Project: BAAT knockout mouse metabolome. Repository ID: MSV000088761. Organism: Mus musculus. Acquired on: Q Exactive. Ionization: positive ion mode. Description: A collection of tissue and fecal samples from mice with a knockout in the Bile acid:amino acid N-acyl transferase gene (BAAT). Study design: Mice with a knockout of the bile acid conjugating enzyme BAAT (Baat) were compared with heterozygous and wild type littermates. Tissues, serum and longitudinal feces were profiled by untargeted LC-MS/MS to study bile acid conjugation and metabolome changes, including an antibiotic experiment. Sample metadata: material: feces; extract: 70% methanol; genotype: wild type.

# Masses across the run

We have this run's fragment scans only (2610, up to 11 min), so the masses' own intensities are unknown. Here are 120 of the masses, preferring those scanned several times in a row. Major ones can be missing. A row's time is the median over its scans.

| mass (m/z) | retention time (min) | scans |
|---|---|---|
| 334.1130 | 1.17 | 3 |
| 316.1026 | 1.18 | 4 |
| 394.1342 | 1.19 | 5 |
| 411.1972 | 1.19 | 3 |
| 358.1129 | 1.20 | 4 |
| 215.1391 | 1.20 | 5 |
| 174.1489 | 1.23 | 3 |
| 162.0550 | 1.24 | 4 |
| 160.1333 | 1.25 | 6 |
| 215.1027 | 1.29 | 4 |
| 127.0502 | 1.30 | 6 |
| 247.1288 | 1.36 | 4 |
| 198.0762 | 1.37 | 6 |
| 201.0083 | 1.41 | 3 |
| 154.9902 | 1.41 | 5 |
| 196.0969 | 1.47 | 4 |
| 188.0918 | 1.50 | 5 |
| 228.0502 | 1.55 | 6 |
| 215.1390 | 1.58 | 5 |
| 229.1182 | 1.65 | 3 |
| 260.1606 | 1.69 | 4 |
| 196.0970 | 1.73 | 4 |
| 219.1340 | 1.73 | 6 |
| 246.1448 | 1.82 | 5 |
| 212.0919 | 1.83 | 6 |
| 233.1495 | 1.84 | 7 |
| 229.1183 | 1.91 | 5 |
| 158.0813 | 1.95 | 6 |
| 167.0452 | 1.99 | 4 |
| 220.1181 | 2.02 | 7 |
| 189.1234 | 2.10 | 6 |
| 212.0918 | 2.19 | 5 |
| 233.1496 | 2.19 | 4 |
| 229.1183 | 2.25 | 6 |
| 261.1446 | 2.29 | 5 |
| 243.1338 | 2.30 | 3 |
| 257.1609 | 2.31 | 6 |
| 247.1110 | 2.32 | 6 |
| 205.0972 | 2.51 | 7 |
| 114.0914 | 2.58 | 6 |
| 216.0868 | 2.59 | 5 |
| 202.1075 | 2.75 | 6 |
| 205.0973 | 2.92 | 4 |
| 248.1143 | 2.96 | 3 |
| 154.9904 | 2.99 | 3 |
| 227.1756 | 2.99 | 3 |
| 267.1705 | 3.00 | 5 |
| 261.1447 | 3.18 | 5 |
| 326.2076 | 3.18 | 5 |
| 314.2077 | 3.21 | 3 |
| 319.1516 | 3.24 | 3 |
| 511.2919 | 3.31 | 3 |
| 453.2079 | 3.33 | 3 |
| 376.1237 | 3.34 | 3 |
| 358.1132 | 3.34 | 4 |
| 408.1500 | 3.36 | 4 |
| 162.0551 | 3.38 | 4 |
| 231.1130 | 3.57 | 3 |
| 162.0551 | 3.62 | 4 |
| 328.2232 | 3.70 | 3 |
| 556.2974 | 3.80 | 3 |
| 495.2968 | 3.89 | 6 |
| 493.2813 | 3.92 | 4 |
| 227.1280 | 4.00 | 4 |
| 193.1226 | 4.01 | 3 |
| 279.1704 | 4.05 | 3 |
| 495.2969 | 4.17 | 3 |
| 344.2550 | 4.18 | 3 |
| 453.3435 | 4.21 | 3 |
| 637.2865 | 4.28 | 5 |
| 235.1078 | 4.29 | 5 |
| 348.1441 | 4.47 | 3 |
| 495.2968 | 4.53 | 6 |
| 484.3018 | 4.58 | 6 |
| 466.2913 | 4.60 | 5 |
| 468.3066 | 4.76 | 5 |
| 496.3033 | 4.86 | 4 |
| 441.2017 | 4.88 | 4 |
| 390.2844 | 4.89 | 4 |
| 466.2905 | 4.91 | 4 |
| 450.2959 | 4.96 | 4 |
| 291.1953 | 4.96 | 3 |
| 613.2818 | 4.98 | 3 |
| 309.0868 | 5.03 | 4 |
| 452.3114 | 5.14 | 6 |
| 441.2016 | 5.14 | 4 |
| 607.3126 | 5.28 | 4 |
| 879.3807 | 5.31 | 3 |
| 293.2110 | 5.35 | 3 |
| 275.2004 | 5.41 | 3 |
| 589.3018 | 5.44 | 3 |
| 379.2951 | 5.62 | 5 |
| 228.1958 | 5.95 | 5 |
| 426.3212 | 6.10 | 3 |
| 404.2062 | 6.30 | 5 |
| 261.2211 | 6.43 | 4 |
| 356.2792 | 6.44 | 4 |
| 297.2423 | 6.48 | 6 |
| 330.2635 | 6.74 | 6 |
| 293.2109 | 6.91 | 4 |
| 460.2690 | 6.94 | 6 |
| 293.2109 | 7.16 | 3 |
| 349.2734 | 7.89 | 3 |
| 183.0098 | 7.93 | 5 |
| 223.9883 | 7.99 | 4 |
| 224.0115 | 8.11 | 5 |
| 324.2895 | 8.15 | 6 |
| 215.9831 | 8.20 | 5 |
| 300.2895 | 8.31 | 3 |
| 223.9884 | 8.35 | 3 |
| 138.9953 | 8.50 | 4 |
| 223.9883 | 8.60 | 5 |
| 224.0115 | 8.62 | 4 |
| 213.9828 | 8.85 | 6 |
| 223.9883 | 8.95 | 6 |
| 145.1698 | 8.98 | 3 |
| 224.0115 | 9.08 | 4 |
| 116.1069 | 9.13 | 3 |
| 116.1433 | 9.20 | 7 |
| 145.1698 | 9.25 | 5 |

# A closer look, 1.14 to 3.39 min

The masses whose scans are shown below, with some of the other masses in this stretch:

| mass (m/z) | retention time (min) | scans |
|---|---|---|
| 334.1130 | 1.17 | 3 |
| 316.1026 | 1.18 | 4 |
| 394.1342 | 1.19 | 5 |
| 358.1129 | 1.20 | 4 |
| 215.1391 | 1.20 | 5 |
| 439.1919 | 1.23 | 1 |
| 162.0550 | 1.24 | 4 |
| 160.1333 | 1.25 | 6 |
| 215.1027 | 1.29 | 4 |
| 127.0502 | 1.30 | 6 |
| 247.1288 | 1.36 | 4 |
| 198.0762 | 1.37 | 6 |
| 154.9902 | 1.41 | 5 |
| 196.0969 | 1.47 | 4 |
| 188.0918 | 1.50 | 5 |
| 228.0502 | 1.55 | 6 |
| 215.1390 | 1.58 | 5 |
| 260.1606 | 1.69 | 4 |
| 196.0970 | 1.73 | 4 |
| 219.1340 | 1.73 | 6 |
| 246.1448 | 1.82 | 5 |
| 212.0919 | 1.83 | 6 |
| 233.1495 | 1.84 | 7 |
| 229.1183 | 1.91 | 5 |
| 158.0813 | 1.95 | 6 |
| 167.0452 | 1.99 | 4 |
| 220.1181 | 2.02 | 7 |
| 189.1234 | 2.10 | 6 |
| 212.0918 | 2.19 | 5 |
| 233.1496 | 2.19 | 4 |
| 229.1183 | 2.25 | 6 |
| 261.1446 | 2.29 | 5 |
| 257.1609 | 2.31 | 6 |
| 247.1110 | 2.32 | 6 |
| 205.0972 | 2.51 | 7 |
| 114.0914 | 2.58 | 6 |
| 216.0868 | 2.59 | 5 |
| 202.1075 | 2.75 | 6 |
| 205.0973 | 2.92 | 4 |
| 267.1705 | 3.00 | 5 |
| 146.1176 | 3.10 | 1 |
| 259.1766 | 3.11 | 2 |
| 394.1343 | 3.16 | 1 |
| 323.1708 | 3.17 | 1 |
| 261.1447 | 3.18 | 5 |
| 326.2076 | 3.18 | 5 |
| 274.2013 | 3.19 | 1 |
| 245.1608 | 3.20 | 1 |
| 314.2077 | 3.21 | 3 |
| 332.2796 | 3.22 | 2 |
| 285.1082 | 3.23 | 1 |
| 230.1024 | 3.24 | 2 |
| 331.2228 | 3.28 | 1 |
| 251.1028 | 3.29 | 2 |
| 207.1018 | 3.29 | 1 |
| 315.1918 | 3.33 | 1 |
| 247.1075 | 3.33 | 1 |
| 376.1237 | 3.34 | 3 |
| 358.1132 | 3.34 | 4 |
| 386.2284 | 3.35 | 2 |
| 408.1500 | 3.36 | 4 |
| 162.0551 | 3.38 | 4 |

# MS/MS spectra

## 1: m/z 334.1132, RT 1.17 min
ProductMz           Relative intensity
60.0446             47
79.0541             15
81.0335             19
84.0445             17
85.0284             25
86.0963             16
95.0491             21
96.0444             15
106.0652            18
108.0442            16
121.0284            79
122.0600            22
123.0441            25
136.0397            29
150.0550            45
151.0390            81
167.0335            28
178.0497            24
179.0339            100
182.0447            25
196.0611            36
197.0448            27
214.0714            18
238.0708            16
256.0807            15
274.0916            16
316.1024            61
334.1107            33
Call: Ion formula C13H20NO9+; adduct and structure open.
Peaks: 334.1107 precursor; 316.1024 C13H18NO8+ (H2O lost); 274.0916 C11H16NO7+ (C2H4O2 lost); 256.0807 C11H14NO6+ (C2H6O3 lost); 238.0708 C11H12NO5+; 214.0714 C9H12NO5+; 197.0448 C9H9O5+; 196.0611 C9H10NO4+; 182.0447 C8H8NO4+; 179.0339 C9H7O4+; 178.0497 C9H8NO3+; 167.0335 C8H7O4+; 151.0390 C8H7O3+; 150.0550 C8H8NO2+; 136.0397 C7H6NO2+; 123.0441 C7H7O2+; 122.0600 C7H8NO+; 121.0284 C7H5O2+; 108.0442 C6H6NO+; 106.0652 C7H8N+; 96.0444 C5H6NO+; 95.0491 C6H7O+; 86.0963 C5H12N+; 85.0284 C4H5O2+; 84.0445 C4H6NO+; 81.0335 C5H5O+; 79.0541 C6H7+; 60.0446 C2H6NO+
Candidates, with the chance of each: 16% 5-N-Acetyl-9-O-acetyl-2-deoxy-2,3-didehydro-neuraminic acid, CC(=O)NC1C(O)C=C(C(=O)O)OC1C(O)C(O)COC(C)=O as [M+H]+; 10% N-Acetyl-9-O-acetylneuraminic acid, CC(=O)NC1C(O)CC(O)(C(=O)O)OC1C(O)C(O)COC(C)=O as [M+H-H2O]+; 5% CC(=O)NC1C(O)CC2(OC(C)=O)OC1C(C(O)CO)OC2=O as [M+H]+; 3% CC(=O)NC1C(O)CC2(O)OC1C(C(O)COC(C)=O)OC2=O as [M+H]+; 66% none of these

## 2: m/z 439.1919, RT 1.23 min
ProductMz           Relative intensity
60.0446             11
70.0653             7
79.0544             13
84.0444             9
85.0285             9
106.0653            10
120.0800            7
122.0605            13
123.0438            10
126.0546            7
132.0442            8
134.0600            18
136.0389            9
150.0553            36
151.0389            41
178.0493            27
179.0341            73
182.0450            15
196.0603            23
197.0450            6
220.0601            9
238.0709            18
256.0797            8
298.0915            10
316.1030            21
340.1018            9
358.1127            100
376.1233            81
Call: Likely formula C17H27NO11 ([M+NH4]+, ion C17H31N2O11+).
Peaks: 376.1233 C15H22NO10+; 358.1127 C15H20NO9+; 340.1018 C15H18NO8+; 238.0709 C11H12NO5+; 220.0601 C11H10NO4+; 197.0450 C9H9O5+; 196.0603 C9H10NO4+; 182.0450 C8H8NO4+; 179.0341 C9H7O4+; 178.0493 C9H8NO3+; 151.0389 C8H7O3+; 150.0553 C8H8NO2+; 136.0389 C7H6NO2+; 134.0600 C8H8NO+; 132.0442 C8H6NO+; 126.0546 C6H8NO2+; 123.0438 C7H7O2+; 122.0605 C7H8NO+; 120.0800 C8H10N+; 106.0653 C7H8N+; 85.0285 C4H5O2+; 84.0444 C4H6NO+; 79.0544 C6H7+; 70.0653 C4H8N+; 60.0446 C2H6NO+

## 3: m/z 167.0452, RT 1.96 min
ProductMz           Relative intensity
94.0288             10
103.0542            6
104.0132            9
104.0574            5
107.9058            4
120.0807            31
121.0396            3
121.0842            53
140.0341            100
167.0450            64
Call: Likely formula C7H6N2O3 ([M+H]+, ion C7H7N2O3+). Class: Pyridines and derivatives.
Peaks: 167.0450 precursor; 140.0341 C6H6NO3+ (HCN lost); 94.0288 C5H4NO+ (C2H3NO2 lost)
Candidates for C7H6N2O3 [M+H]+, with the chance of each: 14% 6-carbamoylpyridine-2-carboxylic acid, NC(=O)c1cccc(C(=O)O)n1; 5% 2-carbamoylpyridine-4-carboxylic acid, NC(=O)c1cc(C(=O)O)ccn1; 81% none of these

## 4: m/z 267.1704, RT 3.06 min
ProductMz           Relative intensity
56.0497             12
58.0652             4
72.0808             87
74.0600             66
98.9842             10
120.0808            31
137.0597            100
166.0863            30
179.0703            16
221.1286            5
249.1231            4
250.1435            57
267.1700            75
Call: Ion formula C14H23N2O3+; adduct and structure open. Class: Phenols.
Peaks: 267.1700 precursor; 250.1435 C14H20NO3+ (NH3 lost); 221.1286 C12H17N2O2+ (C2H6O lost); 179.0703 C10H11O3+ (C4H12N2 lost); 166.0863 C9H12NO2+; 137.0597 C8H9O2+; 120.0808 C8H10N+; 74.0600 C3H8NO+; 72.0808 C4H10N+; 56.0497 C3H6N+

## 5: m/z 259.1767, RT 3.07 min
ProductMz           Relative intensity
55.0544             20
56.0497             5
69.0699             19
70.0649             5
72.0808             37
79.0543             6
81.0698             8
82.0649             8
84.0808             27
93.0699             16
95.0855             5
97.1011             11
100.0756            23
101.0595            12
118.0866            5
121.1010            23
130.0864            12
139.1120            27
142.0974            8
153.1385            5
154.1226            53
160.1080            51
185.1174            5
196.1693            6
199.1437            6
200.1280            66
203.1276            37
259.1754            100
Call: Likely formula C11H22N4O3 ([M+H]+, ion C11H23N4O3+). Class: Carboxylic acids and derivatives.
Peaks: 259.1754 precursor; 200.1280 C10H18NO3+ (CH5N3 lost); 199.1437 C10H19N2O2+ (CH4N2O lost); 160.1080 C6H14N3O2+ (C5H9NO lost); 154.1226 C9H16NO+; 153.1385 C9H17N2+; 142.0974 C6H12N3O+; 139.1120 C9H15O+; 130.0864 C6H12NO2+; 121.1010 C9H13+; 118.0866 C5H12NO2+; 101.0595 C5H9O2+; 100.0756 C5H10NO+; 97.1011 C7H13+; 95.0855 C7H11+; 93.0699 C7H9+; 84.0808 C5H10N+; 82.0649 C5H8N+; 81.0698 C6H9+; 79.0543 C6H7+; 72.0808 C4H10N+; 70.0649 C4H8N+; 69.0699 C5H9+; 56.0497 C3H6N+; 55.0544 C4H7+
Candidates for C11H22N4O3 [M+H]+, with the chance of each: 18% CC(C)C(NC(=O)CCCCNC(=N)N)C(=O)O (in silico); 4% 5-[5-(diaminomethylideneamino)pentanoylamino]pentanoic acid, NC(N)=NCCCCC(=O)NCCCCC(=O)O; 78% none of these

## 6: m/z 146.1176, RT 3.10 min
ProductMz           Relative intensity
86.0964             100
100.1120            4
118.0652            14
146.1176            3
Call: Ion formula C7H16NO2+; adduct and structure open. Class: Carboxylic acids and derivatives.
Peaks: 146.1176 precursor; 100.1120 C6H14N+ (CH2O2 lost); 86.0964 C5H12N+ (C2H4O2 lost)

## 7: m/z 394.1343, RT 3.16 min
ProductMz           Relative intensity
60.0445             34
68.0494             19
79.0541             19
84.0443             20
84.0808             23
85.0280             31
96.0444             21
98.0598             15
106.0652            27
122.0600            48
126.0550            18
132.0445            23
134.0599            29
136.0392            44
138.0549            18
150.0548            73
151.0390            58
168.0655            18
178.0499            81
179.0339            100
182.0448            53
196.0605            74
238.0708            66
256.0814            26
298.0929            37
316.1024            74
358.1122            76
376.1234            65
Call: Ion formula C15H24NO11+; adduct and structure open.
Peaks: 376.1234 C15H22NO10+ (H2O lost); 358.1122 C15H20NO9+ (2 H2O lost); 316.1024 C13H18NO8+ (C2H6O3 lost); 298.0929 C13H16NO7+; 256.0814 C11H14NO6+; 196.0605 C9H10NO4+; 182.0448 C8H8NO4+; 179.0339 C9H7O4+; 178.0499 C9H8NO3+; 168.0655 C8H10NO3+; 151.0390 C8H7O3+; 150.0548 C8H8NO2+; 138.0549 C7H8NO2+; 136.0392 C7H6NO2+; 134.0599 C8H8NO+; 132.0445 C8H6NO+; 126.0550 C6H8NO2+; 122.0600 C7H8NO+; 106.0652 C7H8N+; 98.0598 C5H8NO+; 96.0444 C5H6NO+; 85.0280 C4H5O2+; 84.0808 C5H10N+; 84.0443 C4H6NO+; 79.0541 C6H7+; 68.0494 C4H6N+; 60.0445 C2H6NO+

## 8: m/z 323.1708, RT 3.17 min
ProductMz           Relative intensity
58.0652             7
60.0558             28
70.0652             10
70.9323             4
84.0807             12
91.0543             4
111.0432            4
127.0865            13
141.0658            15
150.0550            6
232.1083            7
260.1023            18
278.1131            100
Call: Ion formula C15H23N4O4+; adduct and structure open.
Peaks: 278.1131 C13H16N3O4+ (C2H7N lost); 260.1023 C13H14N3O3+; 232.1083 C12H14N3O2+ (C3H9NO2 lost); 150.0550 C8H8NO2+; 141.0658 C6H9N2O2+; 127.0865 C6H11N2O+; 111.0432 C6H7O2+; 91.0543 C7H7+; 84.0807 C5H10N+; 70.0652 C4H8N+; 58.0652 C3H8N+

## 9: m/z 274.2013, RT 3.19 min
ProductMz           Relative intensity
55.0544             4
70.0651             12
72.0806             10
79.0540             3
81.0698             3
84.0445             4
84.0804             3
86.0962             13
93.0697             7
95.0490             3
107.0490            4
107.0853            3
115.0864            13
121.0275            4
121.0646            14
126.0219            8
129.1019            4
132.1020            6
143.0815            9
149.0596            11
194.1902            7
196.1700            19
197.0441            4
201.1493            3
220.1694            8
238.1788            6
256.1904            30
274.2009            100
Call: Likely formula C14H27NO4 ([M+H]+, ion C14H28NO4+).
Peaks: 274.2009 precursor; 256.1904 C14H26NO3+ (H2O lost); 220.1694 C14H22NO+ (3 H2O lost); 201.1493 C11H21O3+ (C3H7NO lost); 196.1700 C12H22NO+ (C2H6O3 lost); 194.1902 C13H24N+ (CH4O4 lost); 149.0596 C9H9O2+; 132.1020 C6H14NO2+; 121.0646 C8H9O+; 121.0275 C7H5O2+; 107.0853 C8H11+; 107.0490 C7H7O+; 95.0490 C6H7O+; 93.0697 C7H9+; 86.0962 C5H12N+; 84.0804 C5H10N+; 84.0445 C4H6NO+; 81.0698 C6H9+; 79.0540 C6H7+; 72.0806 C4H10N+; 70.0651 C4H8N+; 55.0544 C4H7+
Candidates for C14H27NO4 [M+H]+, with the chance of each: 17% CC1NC(CCCCCC(O)CC(=O)O)CCC1O (in silico); 83% none of these

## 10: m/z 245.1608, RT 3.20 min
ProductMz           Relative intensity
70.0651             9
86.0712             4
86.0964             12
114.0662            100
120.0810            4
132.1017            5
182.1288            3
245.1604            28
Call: Likely formula C10H20N4O3 ([M+H]+, ion C10H21N4O3+).
Peaks: 245.1604 precursor; 132.1017 C6H14NO2+; 120.0810 C8H10N+; 114.0662 C4H8N3O+; 86.0964 C5H12N+; 86.0712 C3H8N3+; 70.0651 C4H8N+
Candidates for C10H20N4O3 [M+H]+, with the chance of each: 11% CCC(C)C(NC(=O)CN(C)C(=N)N)C(=O)O; 10% CC(C)CC(NC(=O)CN(C)C(=N)N)C(=O)O; 79% none of these

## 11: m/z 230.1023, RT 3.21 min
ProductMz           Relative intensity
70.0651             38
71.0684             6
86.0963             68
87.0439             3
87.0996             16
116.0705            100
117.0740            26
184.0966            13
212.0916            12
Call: Likely formula C10H15NO5 ([M+H]+, ion C10H16NO5+). Class: Carboxylic acids and derivatives.
Peaks: 212.0916 C10H14NO4+ (H2O lost); 184.0966 C9H14NO3+ (CH2O2 lost); 116.0705 C5H10NO2+; 86.0963 C5H12N+; 70.0651 C4H8N+
Candidates for C10H15NO5 [M+H]+, with the chance of each: 16% 1-(4-carboxybutanoyl)pyrrolidine-2-carboxylic acid, O=C(O)CCCC(=O)N1CCCC1C(=O)O; 16% CC(CC(=O)O)C(=O)N1CCCC1C(=O)O; 16% 1-[(3R)-3-carboxybutanoyl]pyrrolidine-2-carboxylic acid, CC(CC(=O)N1CCCC1C(=O)O)C(=O)O; 52% none of these

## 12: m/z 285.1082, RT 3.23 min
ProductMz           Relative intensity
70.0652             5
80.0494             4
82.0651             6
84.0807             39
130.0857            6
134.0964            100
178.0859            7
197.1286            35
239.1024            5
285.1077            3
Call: Ion C12H17N2O6+; neutral C12H16N2O6, RDBE 6; structure open.
Peaks: 285.1077 precursor; 239.1024 C11H15N2O4+ (CH2O2 lost); 197.1286 C10H17N2O2+ (C2O4 lost); 178.0859 C10H12NO2+; 134.0964 C9H12N+; 130.0857 C6H12NO2+; 84.0807 C5H10N+; 82.0651 C5H8N+; 70.0652 C4H8N+

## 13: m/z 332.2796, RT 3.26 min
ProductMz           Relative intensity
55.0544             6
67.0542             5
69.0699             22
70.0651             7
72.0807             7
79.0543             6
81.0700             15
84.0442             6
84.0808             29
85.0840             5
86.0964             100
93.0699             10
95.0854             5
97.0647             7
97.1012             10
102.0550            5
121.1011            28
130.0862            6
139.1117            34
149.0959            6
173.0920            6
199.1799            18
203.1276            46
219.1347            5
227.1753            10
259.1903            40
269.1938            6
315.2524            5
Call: Ion formula C18H38NO4+; adduct and structure open. Class: Fatty Acyls.
Peaks: 315.2524 C18H35O4+ (NH3 lost); 259.1903 C14H27O4+ (C4H11N lost); 203.1276 C10H19O4+; 149.0959 C10H13O+; 139.1117 C9H15O+; 121.1011 C9H13+; 97.1012 C7H13+; 97.0647 C6H9O+; 95.0854 C7H11+; 93.0699 C7H9+; 81.0700 C6H9+; 79.0543 C6H7+; 69.0699 C5H9+; 67.0542 C5H7+; 55.0544 C4H7+

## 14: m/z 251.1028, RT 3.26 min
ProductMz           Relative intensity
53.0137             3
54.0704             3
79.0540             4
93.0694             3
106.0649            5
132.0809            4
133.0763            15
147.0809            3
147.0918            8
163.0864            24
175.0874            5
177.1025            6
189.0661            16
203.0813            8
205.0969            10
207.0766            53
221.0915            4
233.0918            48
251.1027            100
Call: Ion formula C12H15N2O4+; adduct and structure open.
Peaks: 251.1027 precursor; 233.0918 C12H13N2O3+ (H2O lost); 221.0915 C11H13N2O3+ (CH2O lost); 207.0766 C10H11N2O3+ (C2H4O lost); 205.0969 C11H13N2O2+ (CH2O2 lost); 203.0813 C11H11N2O2+ (CH4O2 lost); 189.0661 C10H9N2O2+ (C2H6O2 lost); 177.1025 C10H13N2O+ (C2H2O3 lost); 175.0874 C10H11N2O+ (C2H4O3 lost); 163.0864 C9H11N2O+ (C3H4O3 lost); 147.0918 C9H11N2+; 147.0809 C10H11O+; 133.0763 C8H9N2+; 132.0809 C9H10N+; 106.0649 C7H8N+; 93.0694 C7H9+; 79.0540 C6H7+; 53.0137 C2HN2+

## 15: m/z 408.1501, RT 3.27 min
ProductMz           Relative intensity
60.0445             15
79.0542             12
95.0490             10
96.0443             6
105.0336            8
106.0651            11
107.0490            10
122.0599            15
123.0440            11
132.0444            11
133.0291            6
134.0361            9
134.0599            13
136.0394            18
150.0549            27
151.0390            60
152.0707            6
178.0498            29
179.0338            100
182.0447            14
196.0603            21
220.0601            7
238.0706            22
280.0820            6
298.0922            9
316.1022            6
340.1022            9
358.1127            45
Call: Ion formula C16H26NO11+; adduct and structure open. Class: Organooxygen compounds.
Peaks: 358.1127 C15H20NO9+; 340.1022 C15H18NO8+; 316.1022 C13H18NO8+ (C3H8O3 lost); 298.0922 C13H16NO7+; 280.0820 C13H14NO6+; 220.0601 C11H10NO4+; 196.0603 C9H10NO4+; 182.0447 C8H8NO4+; 179.0338 C9H7O4+; 178.0498 C9H8NO3+; 152.0707 C8H10NO2+; 151.0390 C8H7O3+; 150.0549 C8H8NO2+; 136.0394 C7H6NO2+; 134.0599 C8H8NO+; 133.0291 C8H5O2+; 132.0444 C8H6NO+; 123.0440 C7H7O2+; 122.0599 C7H8NO+; 107.0490 C7H7O+; 106.0651 C7H8N+; 105.0336 C7H5O+; 96.0443 C5H6NO+; 95.0490 C6H7O+; 79.0542 C6H7+; 60.0445 C2H6NO+

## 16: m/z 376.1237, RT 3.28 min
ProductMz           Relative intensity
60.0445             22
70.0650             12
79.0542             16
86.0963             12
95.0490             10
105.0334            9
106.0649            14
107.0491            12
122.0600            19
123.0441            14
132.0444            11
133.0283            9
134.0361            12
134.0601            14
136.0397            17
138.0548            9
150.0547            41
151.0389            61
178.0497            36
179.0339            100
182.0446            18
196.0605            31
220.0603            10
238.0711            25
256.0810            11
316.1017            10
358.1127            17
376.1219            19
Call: Ion formula C15H22NO10+; adduct and structure open.
Peaks: 376.1219 precursor; 358.1127 C15H20NO9+ (H2O lost); 316.1017 C13H18NO8+ (C2H4O2 lost); 256.0810 C11H14NO6+; 238.0711 C11H12NO5+; 196.0605 C9H10NO4+; 182.0446 C8H8NO4+; 179.0339 C9H7O4+; 178.0497 C9H8NO3+; 151.0389 C8H7O3+; 150.0547 C8H8NO2+; 138.0548 C7H8NO2+; 136.0397 C7H6NO2+; 134.0601 C8H8NO+; 134.0361 C8H6O2+•; 133.0283 C8H5O2+; 132.0444 C8H6NO+; 123.0441 C7H7O2+; 122.0600 C7H8NO+; 107.0491 C7H7O+; 106.0649 C7H8N+; 105.0334 C7H5O+; 95.0490 C6H7O+; 86.0963 C5H12N+; 79.0542 C6H7+; 70.0650 C4H8N+; 60.0445 C2H6NO+

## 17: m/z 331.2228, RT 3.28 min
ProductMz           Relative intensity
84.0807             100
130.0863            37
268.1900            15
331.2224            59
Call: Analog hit: Lys-C8:0 | CCCCCCCC(=O)NC(CCCCN)C(=O)O | [M+H]+ | delta +58.0055 | +C2H2O2. Formula C16H30N2O5, [M+H]+. The scaffold is a hypothesis.
Peaks: 331.2224 precursor; 268.1900 C15H26NO3+ (CH5NO2 lost); 130.0863 C6H12NO2+; 84.0807 C5H10N+

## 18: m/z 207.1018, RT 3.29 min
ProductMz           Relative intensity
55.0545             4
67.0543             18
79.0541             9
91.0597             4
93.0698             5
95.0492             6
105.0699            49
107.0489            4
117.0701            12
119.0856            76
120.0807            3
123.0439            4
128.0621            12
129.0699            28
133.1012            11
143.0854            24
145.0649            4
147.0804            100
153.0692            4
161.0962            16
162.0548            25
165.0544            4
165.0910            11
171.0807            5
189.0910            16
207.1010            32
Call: Ion formula C12H15O3+; adduct and structure open.
Peaks: 207.1010 precursor; 189.0910 C12H13O2+ (H2O lost); 171.0807 C12H11O+ (2 H2O lost); 165.0910 C10H13O2+ (C2H2O lost); 161.0962 C11H13O+ (CH2O2 lost); 153.0692 C12H9+ (3 H2O lost); 147.0804 C10H11O+ (C2H4O2 lost); 143.0854 C11H11+ (CH2O2 + H2O lost); 133.1012 C10H13+ (C2H2O3 lost); 129.0699 C10H9+ (C2H6O3 lost); 128.0621 C10H8+•; 119.0856 C9H11+ (C3H4O3 lost); 117.0701 C9H9+ (C3H6O3 lost); 105.0699 C8H9+; 95.0492 C6H7O+; 93.0698 C7H9+; 79.0541 C6H7+; 67.0543 C5H7+

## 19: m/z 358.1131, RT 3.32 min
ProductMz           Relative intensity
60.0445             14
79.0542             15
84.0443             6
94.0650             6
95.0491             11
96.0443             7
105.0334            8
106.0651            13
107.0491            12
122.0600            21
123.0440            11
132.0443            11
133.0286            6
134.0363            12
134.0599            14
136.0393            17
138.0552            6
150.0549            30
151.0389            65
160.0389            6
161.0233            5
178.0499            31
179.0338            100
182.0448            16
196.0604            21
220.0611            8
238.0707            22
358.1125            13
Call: Ion formula C15H20NO9+; adduct and structure open. Class: Carboxylic acids and derivatives.
Peaks: 358.1125 precursor; 238.0707 C11H12NO5+; 220.0611 C11H10NO4+; 196.0604 C9H10NO4+; 182.0448 C8H8NO4+; 179.0338 C9H7O4+; 178.0499 C9H8NO3+; 161.0233 C9H5O3+; 160.0389 C9H6NO2+; 151.0389 C8H7O3+; 150.0549 C8H8NO2+; 138.0552 C7H8NO2+; 136.0393 C7H6NO2+; 134.0599 C8H8NO+; 134.0363 C8H6O2+•; 133.0286 C8H5O2+; 132.0443 C8H6NO+; 123.0440 C7H7O2+; 122.0600 C7H8NO+; 107.0491 C7H7O+; 106.0651 C7H8N+; 105.0334 C7H5O+; 96.0443 C5H6NO+; 95.0491 C6H7O+; 94.0650 C6H8N+; 84.0443 C4H6NO+; 79.0542 C6H7+; 60.0445 C2H6NO+

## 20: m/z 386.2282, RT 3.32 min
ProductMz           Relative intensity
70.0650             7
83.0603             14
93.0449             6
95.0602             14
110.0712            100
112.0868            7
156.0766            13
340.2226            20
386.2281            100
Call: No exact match. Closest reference: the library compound, CCCCCC(C)NC(Cc1cnc[nH]1)C(=O)O ([M+H]+ 254.1863), shifted by +132.0423 (+C5H8O4). Likely C18H31N3O6, observed as [M+H]+. The scaffold is a hypothesis.
Peaks: 386.2281 precursor; 340.2226 C17H30N3O4+ (CH2O2 lost); 156.0766 C6H10N3O2+; 112.0868 C5H10N3+; 110.0712 C5H8N3+; 95.0602 C5H7N2+; 93.0449 C5H5N2+; 83.0603 C4H7N2+

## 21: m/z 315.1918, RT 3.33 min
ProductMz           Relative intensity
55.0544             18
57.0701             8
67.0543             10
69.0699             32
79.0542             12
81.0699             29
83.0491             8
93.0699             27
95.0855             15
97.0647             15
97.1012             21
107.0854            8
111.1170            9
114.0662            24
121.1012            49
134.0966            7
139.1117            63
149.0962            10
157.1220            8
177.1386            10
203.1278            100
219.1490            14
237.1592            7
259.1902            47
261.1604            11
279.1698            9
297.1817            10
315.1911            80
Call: Ion formula C15H27N2O5+; adduct and structure open. This ion alone may not settle the call.
Peaks: 315.1911 precursor; 297.1817 C15H25N2O4+ (H2O lost); 279.1698 C15H23N2O3+ (2 H2O lost); 261.1604 C15H21N2O2+ (3 H2O lost); 259.1902 C14H27O4+ (CN2O lost); 237.1592 C13H21N2O2+ (C2H6O3 lost); 219.1490 C13H19N2O+; 203.1278 C10H19O4+; 177.1386 C11H17N2+; 157.1220 C9H17O2+; 149.0962 C10H13O+; 139.1117 C9H15O+; 134.0966 C9H12N+; 121.1012 C9H13+; 111.1170 C8H15+; 107.0854 C8H11+; 97.1012 C7H13+; 97.0647 C6H9O+; 95.0855 C7H11+; 93.0699 C7H9+; 83.0491 C5H7O+; 81.0699 C6H9+; 79.0542 C6H7+; 69.0699 C5H9+; 67.0543 C5H7+; 57.0701 C4H9+; 55.0544 C4H7+

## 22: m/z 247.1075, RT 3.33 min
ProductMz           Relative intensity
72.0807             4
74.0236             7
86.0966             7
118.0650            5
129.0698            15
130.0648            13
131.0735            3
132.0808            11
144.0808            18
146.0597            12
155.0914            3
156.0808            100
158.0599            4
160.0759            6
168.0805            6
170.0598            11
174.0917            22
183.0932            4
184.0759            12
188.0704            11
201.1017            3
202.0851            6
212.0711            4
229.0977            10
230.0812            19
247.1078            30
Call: Likely formula C13H14N2O3 ([M+H]+, ion C13H15N2O3+).
Peaks: 247.1078 precursor; 230.0812 C13H12NO3+ (NH3 lost); 229.0977 C13H13N2O2+ (H2O lost); 212.0711 C13H10NO2+ (H2O + NH3 lost); 188.0704 C11H10NO2+ (C2H5NO lost); 184.0759 C12H10NO+ (CH5NO2 lost); 174.0917 C11H12NO+ (C2H3NO2 lost); 170.0598 C11H8NO+ (C2H7NO2 lost); 168.0805 C12H10N+ (CH5NO3 lost); 160.0759 C10H10NO+ (C3H5NO2 lost); 156.0808 C11H10N+ (C2H5NO3 lost); 146.0597 C9H8NO+; 144.0808 C10H10N+; 132.0808 C9H10N+; 130.0648 C9H8N+; 129.0698 C10H9+; 118.0650 C8H8N+; 74.0236 C2H4NO2+
Candidates for C13H14N2O3 [M+H]+, with the chance of each: 43% O=C(O)C1Cc2c([nH]c3ccccc23)C(CO)N1; 4% 2-amino-5-(1H-indol-3-yl)-4-oxopentanoic acid, NC(CC(=O)Cc1c[nH]c2ccccc12)C(=O)O; 53% none of these

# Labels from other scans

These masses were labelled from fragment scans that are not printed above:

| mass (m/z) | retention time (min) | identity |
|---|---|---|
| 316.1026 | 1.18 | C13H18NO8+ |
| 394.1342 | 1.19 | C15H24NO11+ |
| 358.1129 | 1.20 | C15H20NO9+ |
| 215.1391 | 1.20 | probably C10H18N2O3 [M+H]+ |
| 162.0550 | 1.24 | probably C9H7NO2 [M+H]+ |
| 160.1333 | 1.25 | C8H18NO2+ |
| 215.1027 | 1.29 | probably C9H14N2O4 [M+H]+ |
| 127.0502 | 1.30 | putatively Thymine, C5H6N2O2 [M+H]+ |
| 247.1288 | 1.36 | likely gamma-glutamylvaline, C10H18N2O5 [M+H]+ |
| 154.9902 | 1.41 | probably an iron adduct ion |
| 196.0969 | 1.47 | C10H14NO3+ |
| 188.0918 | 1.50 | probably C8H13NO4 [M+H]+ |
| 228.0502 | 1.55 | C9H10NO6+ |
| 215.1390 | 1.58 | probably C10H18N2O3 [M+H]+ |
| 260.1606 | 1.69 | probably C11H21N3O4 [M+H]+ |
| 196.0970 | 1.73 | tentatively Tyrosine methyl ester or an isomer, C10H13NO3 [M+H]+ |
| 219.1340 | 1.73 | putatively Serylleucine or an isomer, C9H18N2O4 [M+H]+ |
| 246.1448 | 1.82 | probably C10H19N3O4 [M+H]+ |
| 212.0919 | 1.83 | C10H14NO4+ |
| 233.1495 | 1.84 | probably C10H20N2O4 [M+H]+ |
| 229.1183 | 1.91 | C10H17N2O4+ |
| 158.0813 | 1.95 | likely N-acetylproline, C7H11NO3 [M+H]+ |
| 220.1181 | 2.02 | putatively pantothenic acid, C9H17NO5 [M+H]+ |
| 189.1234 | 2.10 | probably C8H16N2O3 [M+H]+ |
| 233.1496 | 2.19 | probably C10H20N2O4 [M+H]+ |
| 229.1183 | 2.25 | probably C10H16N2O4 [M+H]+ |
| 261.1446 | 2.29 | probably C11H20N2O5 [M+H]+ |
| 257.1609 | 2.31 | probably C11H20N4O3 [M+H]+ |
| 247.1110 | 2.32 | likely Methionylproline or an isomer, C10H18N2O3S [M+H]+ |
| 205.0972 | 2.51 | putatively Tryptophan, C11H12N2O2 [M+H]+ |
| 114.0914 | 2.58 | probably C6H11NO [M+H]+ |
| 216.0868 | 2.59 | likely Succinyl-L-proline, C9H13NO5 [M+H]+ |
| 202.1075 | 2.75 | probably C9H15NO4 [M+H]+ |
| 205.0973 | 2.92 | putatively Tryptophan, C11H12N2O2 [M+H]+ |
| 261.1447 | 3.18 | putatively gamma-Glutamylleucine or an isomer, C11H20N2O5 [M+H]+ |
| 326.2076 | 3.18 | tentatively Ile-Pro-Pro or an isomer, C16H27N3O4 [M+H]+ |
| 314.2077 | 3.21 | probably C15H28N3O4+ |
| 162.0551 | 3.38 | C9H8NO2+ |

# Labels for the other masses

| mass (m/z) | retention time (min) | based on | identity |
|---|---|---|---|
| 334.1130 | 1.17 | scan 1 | C13H20NO9+ |
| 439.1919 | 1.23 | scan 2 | probably C17H27NO11 [M+NH4]+ |
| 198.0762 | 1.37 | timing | probably [M+H-NH3]+ of the molecule that gives 215.1027 (C9H14N2O4) |
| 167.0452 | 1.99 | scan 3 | probably C7H6N2O3 [M+H]+ |
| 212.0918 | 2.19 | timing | probably [M+H-NH3]+ of the molecule that gives 229.1183 (C10H16N2O4) |
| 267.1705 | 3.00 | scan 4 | C14H23N2O3+ |
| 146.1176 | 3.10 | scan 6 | C7H16NO2+ |
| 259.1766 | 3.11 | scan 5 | probably C11H22N4O3 [M+H]+ |
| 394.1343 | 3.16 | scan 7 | C15H24NO11+ |
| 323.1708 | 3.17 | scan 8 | C15H23N4O4+ |
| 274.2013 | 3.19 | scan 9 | probably C14H27NO4 [M+H]+ |
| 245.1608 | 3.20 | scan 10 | probably C10H20N4O3 [M+H]+ |
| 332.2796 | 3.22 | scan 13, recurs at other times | C18H38NO4+ (perhaps background, or a peak's tail) |
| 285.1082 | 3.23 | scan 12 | C12H17N2O6+ |
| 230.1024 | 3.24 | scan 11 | probably C10H15NO5 [M+H]+ |
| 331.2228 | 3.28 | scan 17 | probably C16H30N2O5 [M+H]+ |
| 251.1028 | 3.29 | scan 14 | C12H15N2O4+ |
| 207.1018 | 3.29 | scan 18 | C12H15O3+ |
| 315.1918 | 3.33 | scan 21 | probably C15H27N2O5+ |
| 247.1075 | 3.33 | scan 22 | probably C13H14N2O3 [M+H]+ |
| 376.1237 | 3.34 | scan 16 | C15H22NO10+ |
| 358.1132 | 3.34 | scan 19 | C15H20NO9+ |
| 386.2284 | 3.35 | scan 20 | probably C18H31N3O6 [M+H]+ |
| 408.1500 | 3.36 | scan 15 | C16H26NO11+ |

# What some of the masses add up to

- At 1.29 min, 2 masses probably come from one molecule, C9H14N2O4: 215.1027 [M+H]+ and 198.0762 [M+H-NH3]+.
- At 2.25 min, 2 masses probably come from one molecule, C10H16N2O4: 229.1183 [M+H]+ and 212.0918 [M+H-NH3]+.